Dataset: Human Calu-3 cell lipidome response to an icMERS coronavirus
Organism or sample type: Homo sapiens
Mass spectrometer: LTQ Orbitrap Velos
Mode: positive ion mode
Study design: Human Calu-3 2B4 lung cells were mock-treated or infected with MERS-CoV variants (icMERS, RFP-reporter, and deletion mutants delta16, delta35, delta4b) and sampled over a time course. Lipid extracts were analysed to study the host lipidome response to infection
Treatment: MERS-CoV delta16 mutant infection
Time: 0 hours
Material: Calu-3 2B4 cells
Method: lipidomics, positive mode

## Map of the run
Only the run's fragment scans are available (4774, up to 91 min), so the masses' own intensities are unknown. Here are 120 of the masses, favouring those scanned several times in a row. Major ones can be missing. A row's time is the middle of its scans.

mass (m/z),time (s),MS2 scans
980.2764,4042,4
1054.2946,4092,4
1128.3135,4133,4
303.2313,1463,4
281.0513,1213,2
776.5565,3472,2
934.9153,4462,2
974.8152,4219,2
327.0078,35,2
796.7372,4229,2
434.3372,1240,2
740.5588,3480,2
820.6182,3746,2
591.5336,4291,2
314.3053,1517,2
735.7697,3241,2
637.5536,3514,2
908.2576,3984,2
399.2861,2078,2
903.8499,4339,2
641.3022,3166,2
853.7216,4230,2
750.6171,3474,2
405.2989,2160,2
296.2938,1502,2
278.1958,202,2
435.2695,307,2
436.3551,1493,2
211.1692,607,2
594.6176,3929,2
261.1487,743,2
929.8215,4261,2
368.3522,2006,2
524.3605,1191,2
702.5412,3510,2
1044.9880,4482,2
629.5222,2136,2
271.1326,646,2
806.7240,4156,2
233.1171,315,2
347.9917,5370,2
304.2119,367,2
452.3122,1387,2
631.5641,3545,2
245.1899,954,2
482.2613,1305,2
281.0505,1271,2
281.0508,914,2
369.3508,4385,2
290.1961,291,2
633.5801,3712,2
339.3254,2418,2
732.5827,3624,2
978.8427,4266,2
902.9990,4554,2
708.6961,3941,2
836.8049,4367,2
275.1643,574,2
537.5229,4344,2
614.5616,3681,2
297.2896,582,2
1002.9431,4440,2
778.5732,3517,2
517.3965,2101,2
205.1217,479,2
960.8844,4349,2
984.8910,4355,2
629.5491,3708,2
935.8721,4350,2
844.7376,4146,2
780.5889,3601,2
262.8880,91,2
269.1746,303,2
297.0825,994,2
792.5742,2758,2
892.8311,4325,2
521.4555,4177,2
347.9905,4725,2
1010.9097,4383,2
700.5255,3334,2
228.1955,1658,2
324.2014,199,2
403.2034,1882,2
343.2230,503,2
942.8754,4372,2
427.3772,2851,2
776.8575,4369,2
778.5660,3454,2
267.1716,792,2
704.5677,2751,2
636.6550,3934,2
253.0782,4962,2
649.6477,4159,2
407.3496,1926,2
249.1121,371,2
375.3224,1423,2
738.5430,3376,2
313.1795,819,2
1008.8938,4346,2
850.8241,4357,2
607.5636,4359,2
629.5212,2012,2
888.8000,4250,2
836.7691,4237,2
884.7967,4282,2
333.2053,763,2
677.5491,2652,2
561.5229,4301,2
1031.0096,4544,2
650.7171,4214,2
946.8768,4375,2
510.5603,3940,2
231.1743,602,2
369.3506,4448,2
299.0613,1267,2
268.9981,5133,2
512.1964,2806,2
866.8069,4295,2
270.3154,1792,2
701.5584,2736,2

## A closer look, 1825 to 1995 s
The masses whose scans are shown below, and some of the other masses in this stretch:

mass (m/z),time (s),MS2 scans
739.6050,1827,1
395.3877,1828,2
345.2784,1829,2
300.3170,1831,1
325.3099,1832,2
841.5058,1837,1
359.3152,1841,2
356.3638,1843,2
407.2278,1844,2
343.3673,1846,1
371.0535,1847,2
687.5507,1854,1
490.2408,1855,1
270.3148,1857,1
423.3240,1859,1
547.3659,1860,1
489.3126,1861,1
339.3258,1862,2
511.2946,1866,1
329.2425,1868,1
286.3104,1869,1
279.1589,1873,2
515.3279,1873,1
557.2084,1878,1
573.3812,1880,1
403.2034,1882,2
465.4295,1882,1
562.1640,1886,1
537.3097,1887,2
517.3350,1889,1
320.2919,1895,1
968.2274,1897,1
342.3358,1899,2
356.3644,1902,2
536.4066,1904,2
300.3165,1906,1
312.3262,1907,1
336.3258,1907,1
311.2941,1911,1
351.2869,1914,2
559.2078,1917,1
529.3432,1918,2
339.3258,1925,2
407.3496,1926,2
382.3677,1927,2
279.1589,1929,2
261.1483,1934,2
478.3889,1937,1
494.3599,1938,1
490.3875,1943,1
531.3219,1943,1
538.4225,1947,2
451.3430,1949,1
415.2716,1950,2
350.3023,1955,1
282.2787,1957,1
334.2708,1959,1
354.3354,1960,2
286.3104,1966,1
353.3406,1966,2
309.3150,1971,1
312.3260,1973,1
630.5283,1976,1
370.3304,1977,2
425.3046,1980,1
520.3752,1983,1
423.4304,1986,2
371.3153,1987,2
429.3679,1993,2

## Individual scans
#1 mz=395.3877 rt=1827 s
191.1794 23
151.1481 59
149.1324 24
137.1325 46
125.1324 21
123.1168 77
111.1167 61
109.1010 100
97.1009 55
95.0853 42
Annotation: Ion C26H51O2+, likely [M+H]+ of C26H50O2; structure open. Estimated probability 0.80.
Peaks:
  95.0853: C7H11+
  97.1009: C7H13+
  109.1010: C8H13+
  111.1167: C8H15+
  123.1168: C9H15+
  125.1324: C9H17+
  137.1325: C10H17+
  149.1324: C11H17+
  151.1481: C11H19+
  191.1794: C14H23+

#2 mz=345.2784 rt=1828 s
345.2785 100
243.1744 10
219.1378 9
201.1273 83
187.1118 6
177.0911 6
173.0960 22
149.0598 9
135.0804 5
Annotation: Composition C23H37O2+; not identified further. Estimated probability 0.97.
Peaks:
  135.0804: C9H11O+
  149.0598: C9H9O2+
  173.0960: C12H13O+
  177.0911: C11H13O2+
  187.1118: C13H15O+
  201.1273: C14H17O+
  219.1378: C14H19O2+
  243.1744: C17H23O+
  345.2785: C23H37O2+ (precursor)

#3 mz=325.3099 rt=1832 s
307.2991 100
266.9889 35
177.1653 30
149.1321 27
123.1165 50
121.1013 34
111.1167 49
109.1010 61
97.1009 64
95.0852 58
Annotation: Composition C21H41O2+; not identified further. Estimated probability 0.95.
Peaks:
  95.0852: C7H11+
  97.1009: C7H13+
  109.1010: C8H13+
  111.1167: C8H15+
  121.1013: C9H13+
  123.1165: C9H15+
  149.1321: C11H17+
  307.2991: C21H39O+ (loss of H2O)

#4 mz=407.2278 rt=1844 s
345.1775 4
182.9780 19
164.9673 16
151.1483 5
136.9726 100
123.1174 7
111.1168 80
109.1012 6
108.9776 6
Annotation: Ion C20H39O4S2+, likely [M+H]+ of C20H38O4S2; structure open. Estimated probability 0.96.
Peaks:
  108.9776: C2H5OS2+
  109.1012: C8H13+
  111.1168: C8H15+
  123.1174: C9H15+
  136.9726: C3H5O2S2+
  151.1483: C11H19+
  164.9673: C4H5O3S2+
  182.9780: C4H7O4S2+
Possible structures for C20H38O4S2 [M+H]+ (probability):
  CCCCC(CC)COC(=O)CSSCC(=O)OCC(CC)CCCC (26%)
  CC(C)CCCCCOC(=O)CSSCC(=O)OCCCCCC(C)C (12%)
  octyl 2-[(2-octoxy-2-oxoethyl)disulfanyl]acetate, CCCCCCCCOC(=O)CSSCC(=O)OCCCCCCCC (6%)
  not listed (56%)

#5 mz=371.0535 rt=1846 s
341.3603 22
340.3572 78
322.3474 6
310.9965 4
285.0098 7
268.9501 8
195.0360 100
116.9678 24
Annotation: Likely metal adduct ion. This scan alone may not settle the call. Estimated probability 0.76.

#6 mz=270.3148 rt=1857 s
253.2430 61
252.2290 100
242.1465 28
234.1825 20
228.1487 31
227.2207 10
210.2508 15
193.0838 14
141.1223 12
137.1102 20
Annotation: Best ion formula, uncertain: C18H40N+. Some main peaks are unassigned, so the spectrum may be mixed.

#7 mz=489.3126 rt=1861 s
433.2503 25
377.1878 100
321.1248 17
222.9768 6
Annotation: Ion C29H46O4P+, likely [M+H]+ of C29H45O4P; structure open. Estimated probability 0.92.
Peaks:
  321.1248: C17H22O4P+
  377.1878: C21H30O4P+
  433.2503: C25H38O4P+ (loss of C4H8)
Possible structures for C29H45O4P [M+H]+ (probability):
  bis(2,4-ditert-butylphenyl) methyl phosphate, COP(=O)(Oc1ccc(C(C)(C)C)cc1C(C)(C)C)Oc1ccc(C(C)(C)C)cc1C(C)(C)C (37%)
  not listed (63%)

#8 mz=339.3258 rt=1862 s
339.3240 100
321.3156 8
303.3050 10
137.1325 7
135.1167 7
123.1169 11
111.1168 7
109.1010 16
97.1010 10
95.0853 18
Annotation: Ion C22H43O2+, likely [M+H]+ of C22H42O2; structure open. Estimated probability 0.92.
Peaks:
  95.0853: C7H11+
  97.1010: C7H13+
  109.1010: C8H13+
  111.1168: C8H15+
  123.1169: C9H15+
  135.1167: C10H15+
  137.1325: C10H17+
  303.3050: C22H39+ (loss of 2 H2O)
  321.3156: C22H41O+ (loss of H2O)
  339.3240: C22H43O2+ (precursor)

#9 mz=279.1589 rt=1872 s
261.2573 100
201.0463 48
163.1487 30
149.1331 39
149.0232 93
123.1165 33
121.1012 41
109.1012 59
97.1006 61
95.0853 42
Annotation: Ion C16H23O4+, likely [M+H]+ of C16H22O4; structure open. Estimated probability 0.98. Class: Benzene and substituted derivatives.
Peaks:
  95.0853: C7H11+
  97.1006: C7H13+
  109.1012: C8H13+
  121.1012: C9H13+
  123.1165: C9H15+
  149.0232: C8H5O3+
  149.1331: C11H17+
  163.1487: C12H19+

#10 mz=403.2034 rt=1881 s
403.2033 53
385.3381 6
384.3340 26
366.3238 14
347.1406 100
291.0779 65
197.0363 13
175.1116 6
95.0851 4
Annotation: Best ion formula, uncertain: C23H32O4P+. Estimated probability 0.60.
Peaks:
  95.0851: C7H11+
  175.1116: C12H15O+
  197.0363: C9H10O3P+
  291.0779: C15H16O4P+
  347.1406: C19H24O4P+ (loss of C4H8)
  403.2033: C23H32O4P+ (precursor)
Possible structures for C23H31O4P [M+H]+ (probability):
  Cc1cc2c(c(C(C)(C)C)c1)OP(=O)(O)Oc1c(cc(C)cc1C(C)(C)C)C2 (25%)
  not listed (75%)

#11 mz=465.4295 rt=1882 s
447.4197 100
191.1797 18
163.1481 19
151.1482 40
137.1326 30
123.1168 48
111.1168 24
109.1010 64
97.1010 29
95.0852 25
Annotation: Composition C30H57O3+; not identified further. Estimated probability 0.97.
Peaks:
  95.0852: C7H11+
  97.1010: C7H13+
  109.1010: C8H13+
  111.1168: C8H15+
  123.1168: C9H15+
  137.1326: C10H17+
  151.1482: C11H19+
  163.1481: C12H19+
  191.1797: C14H23+
  447.4197: C30H55O2+ (loss of H2O)

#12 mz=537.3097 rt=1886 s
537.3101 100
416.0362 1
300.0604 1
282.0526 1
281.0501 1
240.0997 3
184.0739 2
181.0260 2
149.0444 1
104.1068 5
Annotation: By mass alone: 149.0444 C5H9O5+, 104.1068 C5H14NO+.

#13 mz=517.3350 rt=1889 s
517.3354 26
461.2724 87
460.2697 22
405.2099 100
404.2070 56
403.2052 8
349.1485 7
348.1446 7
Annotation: Best ion formula, uncertain: C31H48O4P+. The selected precursor is its M+2 isotope peak.

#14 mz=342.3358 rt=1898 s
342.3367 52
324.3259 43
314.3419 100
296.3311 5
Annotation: Ion C21H44NO2+, likely [M+H]+ of C21H43NO2; structure open. Estimated probability 0.89.
Peaks:
  296.3311: C20H42N+ (loss of CH2O2)
  314.3419: C20H44NO+ (loss of CO)
  324.3259: C21H42NO+ (loss of H2O)
  342.3367: C21H44NO2+ (precursor)

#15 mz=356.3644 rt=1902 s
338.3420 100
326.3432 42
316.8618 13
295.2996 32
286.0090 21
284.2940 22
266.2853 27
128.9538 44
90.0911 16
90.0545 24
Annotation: By mass alone: 90.0911 C4H12NO+, 90.0545 C3H8NO2+.

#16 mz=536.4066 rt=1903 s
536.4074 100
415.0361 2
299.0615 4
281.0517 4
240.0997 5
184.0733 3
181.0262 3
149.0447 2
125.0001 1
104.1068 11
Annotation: By mass alone: 104.1068 C5H14NO+. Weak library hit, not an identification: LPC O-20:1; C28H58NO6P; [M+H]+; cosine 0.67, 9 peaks.

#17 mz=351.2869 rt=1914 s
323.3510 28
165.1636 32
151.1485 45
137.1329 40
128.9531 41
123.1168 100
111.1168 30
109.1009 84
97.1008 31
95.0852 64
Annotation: Best ion formula, uncertain: C20H40NaO3+. Another ion of the same compound would help confirm this. Estimated probability 0.87.
Peaks:
  95.0852: C7H11+
  97.1008: C7H13+
  109.1009: C8H13+
  111.1168: C8H15+
  123.1168: C9H15+
  137.1329: C10H17+
  151.1485: C11H19+
  165.1636: C12H21+

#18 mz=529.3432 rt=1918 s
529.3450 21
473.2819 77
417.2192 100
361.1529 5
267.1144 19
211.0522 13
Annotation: Mass differences fit C4H8 to 473.2819. Candidate ion formulas, none certain: C32H50O4P+, score 0.36.

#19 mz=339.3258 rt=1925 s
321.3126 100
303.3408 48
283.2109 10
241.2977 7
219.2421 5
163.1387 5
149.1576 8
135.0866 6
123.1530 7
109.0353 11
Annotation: Composition C22H43O2+; not identified further. This scan alone may not settle the call.

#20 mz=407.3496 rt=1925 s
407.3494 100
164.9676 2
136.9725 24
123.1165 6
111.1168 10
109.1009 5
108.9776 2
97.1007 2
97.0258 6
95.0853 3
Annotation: By mass alone: 123.1165 C9H15+, 111.1168 C8H15+, 109.1009 C8H13+, 97.1007 C7H13+, 95.0853 C7H11+.

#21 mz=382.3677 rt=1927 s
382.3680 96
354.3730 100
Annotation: Ion C24H48NO2+, likely [M+H]+ of C24H47NO2; structure open. Estimated probability 0.71.
Peaks:
  354.3730: C23H48NO+ (loss of CO)
  382.3680: C24H48NO2+ (precursor)

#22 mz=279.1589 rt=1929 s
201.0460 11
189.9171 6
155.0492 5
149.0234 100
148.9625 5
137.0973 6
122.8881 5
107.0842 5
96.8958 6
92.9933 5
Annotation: Ion C16H23O4+, likely [M+H]+ of C16H22O4; structure open. Estimated probability 0.96. Class: Benzene and substituted derivatives.
Peaks:
  149.0234: C8H5O3+
Possible structures for C16H22O4 [M+H]+ (probability):
  Dibutyl phthalate, CCCCOC(=O)c1ccccc1C(=O)OCCCC (33%)
  Diisobutyl phthalate, CC(C)COC(=O)c1ccccc1C(=O)OCC(C)C (6%)
  Octyl hydrogen phthalate, CCCCCCCCOC(=O)c1ccccc1C(=O)O (5%)
  not listed (56%)

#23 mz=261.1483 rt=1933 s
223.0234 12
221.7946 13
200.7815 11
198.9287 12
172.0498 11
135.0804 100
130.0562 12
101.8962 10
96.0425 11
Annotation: Best ion formula, uncertain: C16H21O3+. Estimated probability 0.65.
Peaks:
  135.0804: C9H11O+
Possible structures for C16H20O3 [M+H]+ (probability):
  COc1ccc(CC2(C)C(=O)CCCC2=O)cc1C (11%)
  not listed (89%)

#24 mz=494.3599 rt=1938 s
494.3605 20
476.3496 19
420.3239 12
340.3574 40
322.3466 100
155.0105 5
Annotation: [M+H]+ of LPE O-20:1, C25H52NO6P. Estimated probability 0.91.
Peaks:
  155.0105: C3H8O5P+
  322.3466: C22H44N+
  340.3574: C22H46NO+
  420.3239: C22H47NO4P+ (loss of C3H6O2)
  476.3496: C25H51NO5P+ (loss of H2O)
  494.3605: C25H53NO6P+ (precursor)

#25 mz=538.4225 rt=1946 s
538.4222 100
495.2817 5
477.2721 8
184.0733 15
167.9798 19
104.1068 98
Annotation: Ion C28H61NO6P+, likely [M+H]+ of C28H60NO6P; structure open. Estimated probability 0.99.
Peaks:
  104.1068: C5H14NO+
  184.0733: C5H15NO4P+
  538.4222: C28H61NO6P+ (precursor)

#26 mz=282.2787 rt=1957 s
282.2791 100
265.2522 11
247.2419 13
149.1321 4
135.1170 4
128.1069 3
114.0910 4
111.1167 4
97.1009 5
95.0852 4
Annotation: FA 18:1 amide, C18H35NO, [M+H]+ (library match). Double-bond position and branching are not determined. Compound class: fatty acid amide.
Peaks:
  95.0852: C7H11+
  97.1009: C7H13+
  111.1167: C8H15+
  114.0910: C6H12NO+
  128.1069: C7H14NO+
  135.1170: C10H15+
  149.1321: C11H17+
  247.2419: C18H31+ (loss of H2O + NH3)
  265.2522: C18H33O+ (loss of NH3)
  282.2791: C18H36NO+ (precursor)

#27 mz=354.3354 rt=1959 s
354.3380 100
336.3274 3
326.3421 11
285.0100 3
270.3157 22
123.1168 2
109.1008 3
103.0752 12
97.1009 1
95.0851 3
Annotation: Best ion formula, uncertain: C22H44NO2+. This spectrum alone may not be enough to confirm it. Estimated probability 0.53.
Peaks:
  95.0851: C7H11+
  97.1009: C7H13+
  103.0752: C5H11O2+
  109.1008: C8H13+
  123.1168: C9H15+
  270.3157: C18H40N+ (loss of C4H4O2)
  326.3421: C21H44NO+ (loss of CO)
  354.3380: C22H44NO2+ (precursor)

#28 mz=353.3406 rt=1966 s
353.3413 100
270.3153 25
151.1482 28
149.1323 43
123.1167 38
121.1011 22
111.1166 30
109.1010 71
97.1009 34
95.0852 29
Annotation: Ion C23H45O2+, likely [M+H]+ of C23H44O2; structure open. Estimated probability 0.89.
Peaks:
  95.0852: C7H11+
  97.1009: C7H13+
  109.1010: C8H13+
  111.1166: C8H15+
  121.1011: C9H13+
  123.1167: C9H15+
  149.1323: C11H17+
  151.1482: C11H19+
  353.3413: C23H45O2+ (precursor)

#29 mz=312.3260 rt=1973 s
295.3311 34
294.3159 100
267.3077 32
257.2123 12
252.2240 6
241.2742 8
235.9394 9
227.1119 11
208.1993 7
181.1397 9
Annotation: Composition C20H42NO+; not identified further. Estimated probability 0.91.
Peaks:
  294.3159: C20H40N+ (loss of H2O)

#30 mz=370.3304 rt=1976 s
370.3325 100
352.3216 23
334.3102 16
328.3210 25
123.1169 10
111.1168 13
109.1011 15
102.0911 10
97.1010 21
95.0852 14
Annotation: Ion C22H44NO3+, likely [M+H]+ of C22H43NO3; structure open. Estimated probability 0.94.
Peaks:
  95.0852: C7H11+
  97.1010: C7H13+
  102.0911: C5H12NO+
  109.1011: C8H13+
  111.1168: C8H15+
  123.1169: C9H15+
  328.3210: C20H42NO2+ (loss of C2H2O)
  334.3102: C22H40NO+ (loss of 2 H2O)
  352.3216: C22H42NO2+ (loss of H2O)
  370.3325: C22H44NO3+ (precursor)

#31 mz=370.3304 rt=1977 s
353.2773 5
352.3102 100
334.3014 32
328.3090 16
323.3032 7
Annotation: Composition C22H44NO3+; not identified further. This scan alone may not settle the call. Some main peaks are unassigned, so the spectrum may be mixed.

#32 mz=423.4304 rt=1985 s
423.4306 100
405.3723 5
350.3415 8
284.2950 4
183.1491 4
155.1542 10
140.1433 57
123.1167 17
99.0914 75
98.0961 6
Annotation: [M+H]+ of C27H54N2O; a weak lead is N-(2,2,6,6-tetramethylpiperidin-4-yl)octadecanamide, CCCCCCCCCCCCCCCCCC(=O)NC1CC(C)(C)NC(C)(C)C1 or something close to it. Estimated probability 0.65.
Peaks:
  98.0961: C6H12N+
  99.0914: C5H11N2+
  123.1167: C9H15+
  140.1433: C9H18N+
  155.1542: C9H19N2+
  183.1491: C10H19N2O+
  284.2950: C18H38NO+
  350.3415: C23H44NO+ (loss of C4H11N)
  423.4306: C27H55N2O+ (precursor)

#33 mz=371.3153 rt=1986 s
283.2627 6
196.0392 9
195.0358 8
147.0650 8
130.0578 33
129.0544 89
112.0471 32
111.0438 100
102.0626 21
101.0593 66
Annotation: [M+H]+ of C22H42O4; best candidate, uncertain: Di(2-ethylhexyl) adipate, CCCCC(CC)COC(=O)CCCCC(=O)OCC(CC)CCCC. Estimated probability 0.70. Class: Fatty Acyls.
Peaks:
  101.0593: C5H9O2+
  111.0438: C6H7O2+
  129.0544: C6H9O3+
  147.0650: C6H11O4+
  283.2627: C18H35O2+ (loss of C4H8O2)
Possible structures for C22H42O4 [M+H]+ (probability):
  Di(2-ethylhexyl) adipate, CCCCC(CC)COC(=O)CCCCC(=O)OCC(CC)CCCC (70%)
  Dioctyl adipate, CCCCCCCCOC(=O)CCCCC(=O)OCCCCCCCC (8%)
  not listed (22%)

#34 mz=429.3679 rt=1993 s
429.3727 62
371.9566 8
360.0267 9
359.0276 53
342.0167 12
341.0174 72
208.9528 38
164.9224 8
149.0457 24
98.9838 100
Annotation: Likely siloxane background ion. Estimated probability 0.95.

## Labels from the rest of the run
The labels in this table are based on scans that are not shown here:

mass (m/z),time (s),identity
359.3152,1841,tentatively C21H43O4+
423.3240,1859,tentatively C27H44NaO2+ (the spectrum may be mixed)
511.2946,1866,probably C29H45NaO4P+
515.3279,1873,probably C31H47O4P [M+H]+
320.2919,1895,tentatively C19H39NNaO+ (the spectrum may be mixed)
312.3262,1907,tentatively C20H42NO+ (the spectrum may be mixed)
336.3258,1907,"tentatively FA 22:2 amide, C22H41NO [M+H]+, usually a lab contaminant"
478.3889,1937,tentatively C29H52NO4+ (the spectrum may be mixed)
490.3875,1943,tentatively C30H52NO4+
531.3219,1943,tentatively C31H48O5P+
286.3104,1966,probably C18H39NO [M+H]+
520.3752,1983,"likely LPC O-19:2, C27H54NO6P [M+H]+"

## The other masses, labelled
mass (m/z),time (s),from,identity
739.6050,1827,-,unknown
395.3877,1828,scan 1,probably C26H50O2 [M+H]+
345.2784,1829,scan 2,C23H37O2+
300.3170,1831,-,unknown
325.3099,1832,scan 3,C21H41O2+
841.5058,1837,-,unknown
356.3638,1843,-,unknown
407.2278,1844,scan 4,probably C20H38O4S2 [M+H]+
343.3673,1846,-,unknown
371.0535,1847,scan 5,probably a metal adduct ion
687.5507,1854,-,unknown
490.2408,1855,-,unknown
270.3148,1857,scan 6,tentatively C18H40N+ (the spectrum may be mixed)
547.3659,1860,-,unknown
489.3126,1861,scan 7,probably C29H45O4P [M+H]+
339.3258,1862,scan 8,probably C22H42O2 [M+H]+
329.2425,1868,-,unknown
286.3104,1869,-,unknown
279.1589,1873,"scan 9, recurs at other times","probably C16H22O4 [M+H]+ (perhaps background, or a peak's tail)"
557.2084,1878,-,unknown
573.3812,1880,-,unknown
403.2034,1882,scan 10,tentatively C23H32O4P+
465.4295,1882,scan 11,C30H57O3+
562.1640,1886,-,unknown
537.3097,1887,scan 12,unknown
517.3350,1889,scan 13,perhaps an isotope peak of C31H48O4P+
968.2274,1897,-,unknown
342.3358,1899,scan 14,probably C21H43NO2 [M+H]+
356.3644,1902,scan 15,unknown
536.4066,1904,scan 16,unknown
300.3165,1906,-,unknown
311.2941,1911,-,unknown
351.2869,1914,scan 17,tentatively C20H40NaO3+
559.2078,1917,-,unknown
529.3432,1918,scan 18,unknown
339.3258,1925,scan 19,probably C22H43O2+
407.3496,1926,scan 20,unknown
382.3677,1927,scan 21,probably C24H47NO2 [M+H]+
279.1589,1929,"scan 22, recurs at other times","probably C16H22O4 [M+H]+ (perhaps background, or a peak's tail)"
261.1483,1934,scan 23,tentatively C16H21O3+
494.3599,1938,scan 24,"LPE O-20:1, C25H52NO6P [M+H]+"
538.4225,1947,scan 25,probably C28H60NO6P [M+H]+
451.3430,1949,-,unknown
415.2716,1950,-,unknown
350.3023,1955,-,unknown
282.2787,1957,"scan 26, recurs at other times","putatively FA 18:1 amide, C18H35NO [M+H]+, usually a lab contaminant (perhaps background, or a peak's tail)"
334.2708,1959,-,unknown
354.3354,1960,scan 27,tentatively C22H44NO2+
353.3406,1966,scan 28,probably C23H44O2 [M+H]+
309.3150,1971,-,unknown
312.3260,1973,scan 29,C20H42NO+
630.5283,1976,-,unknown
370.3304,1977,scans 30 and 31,probably C22H43NO3 [M+H]+
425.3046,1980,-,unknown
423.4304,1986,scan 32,"tentatively N-(2,2,6,6-tetramethylpiperidin-4-yl)octadecanamide or an isomer, C27H54N2O [M+H]+, usually a lab contaminant"
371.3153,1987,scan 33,"tentatively Di(2-ethylhexyl) adipate, C22H42O4 [M+H]+, usually a lab contaminant"
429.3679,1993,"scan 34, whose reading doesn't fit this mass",unknown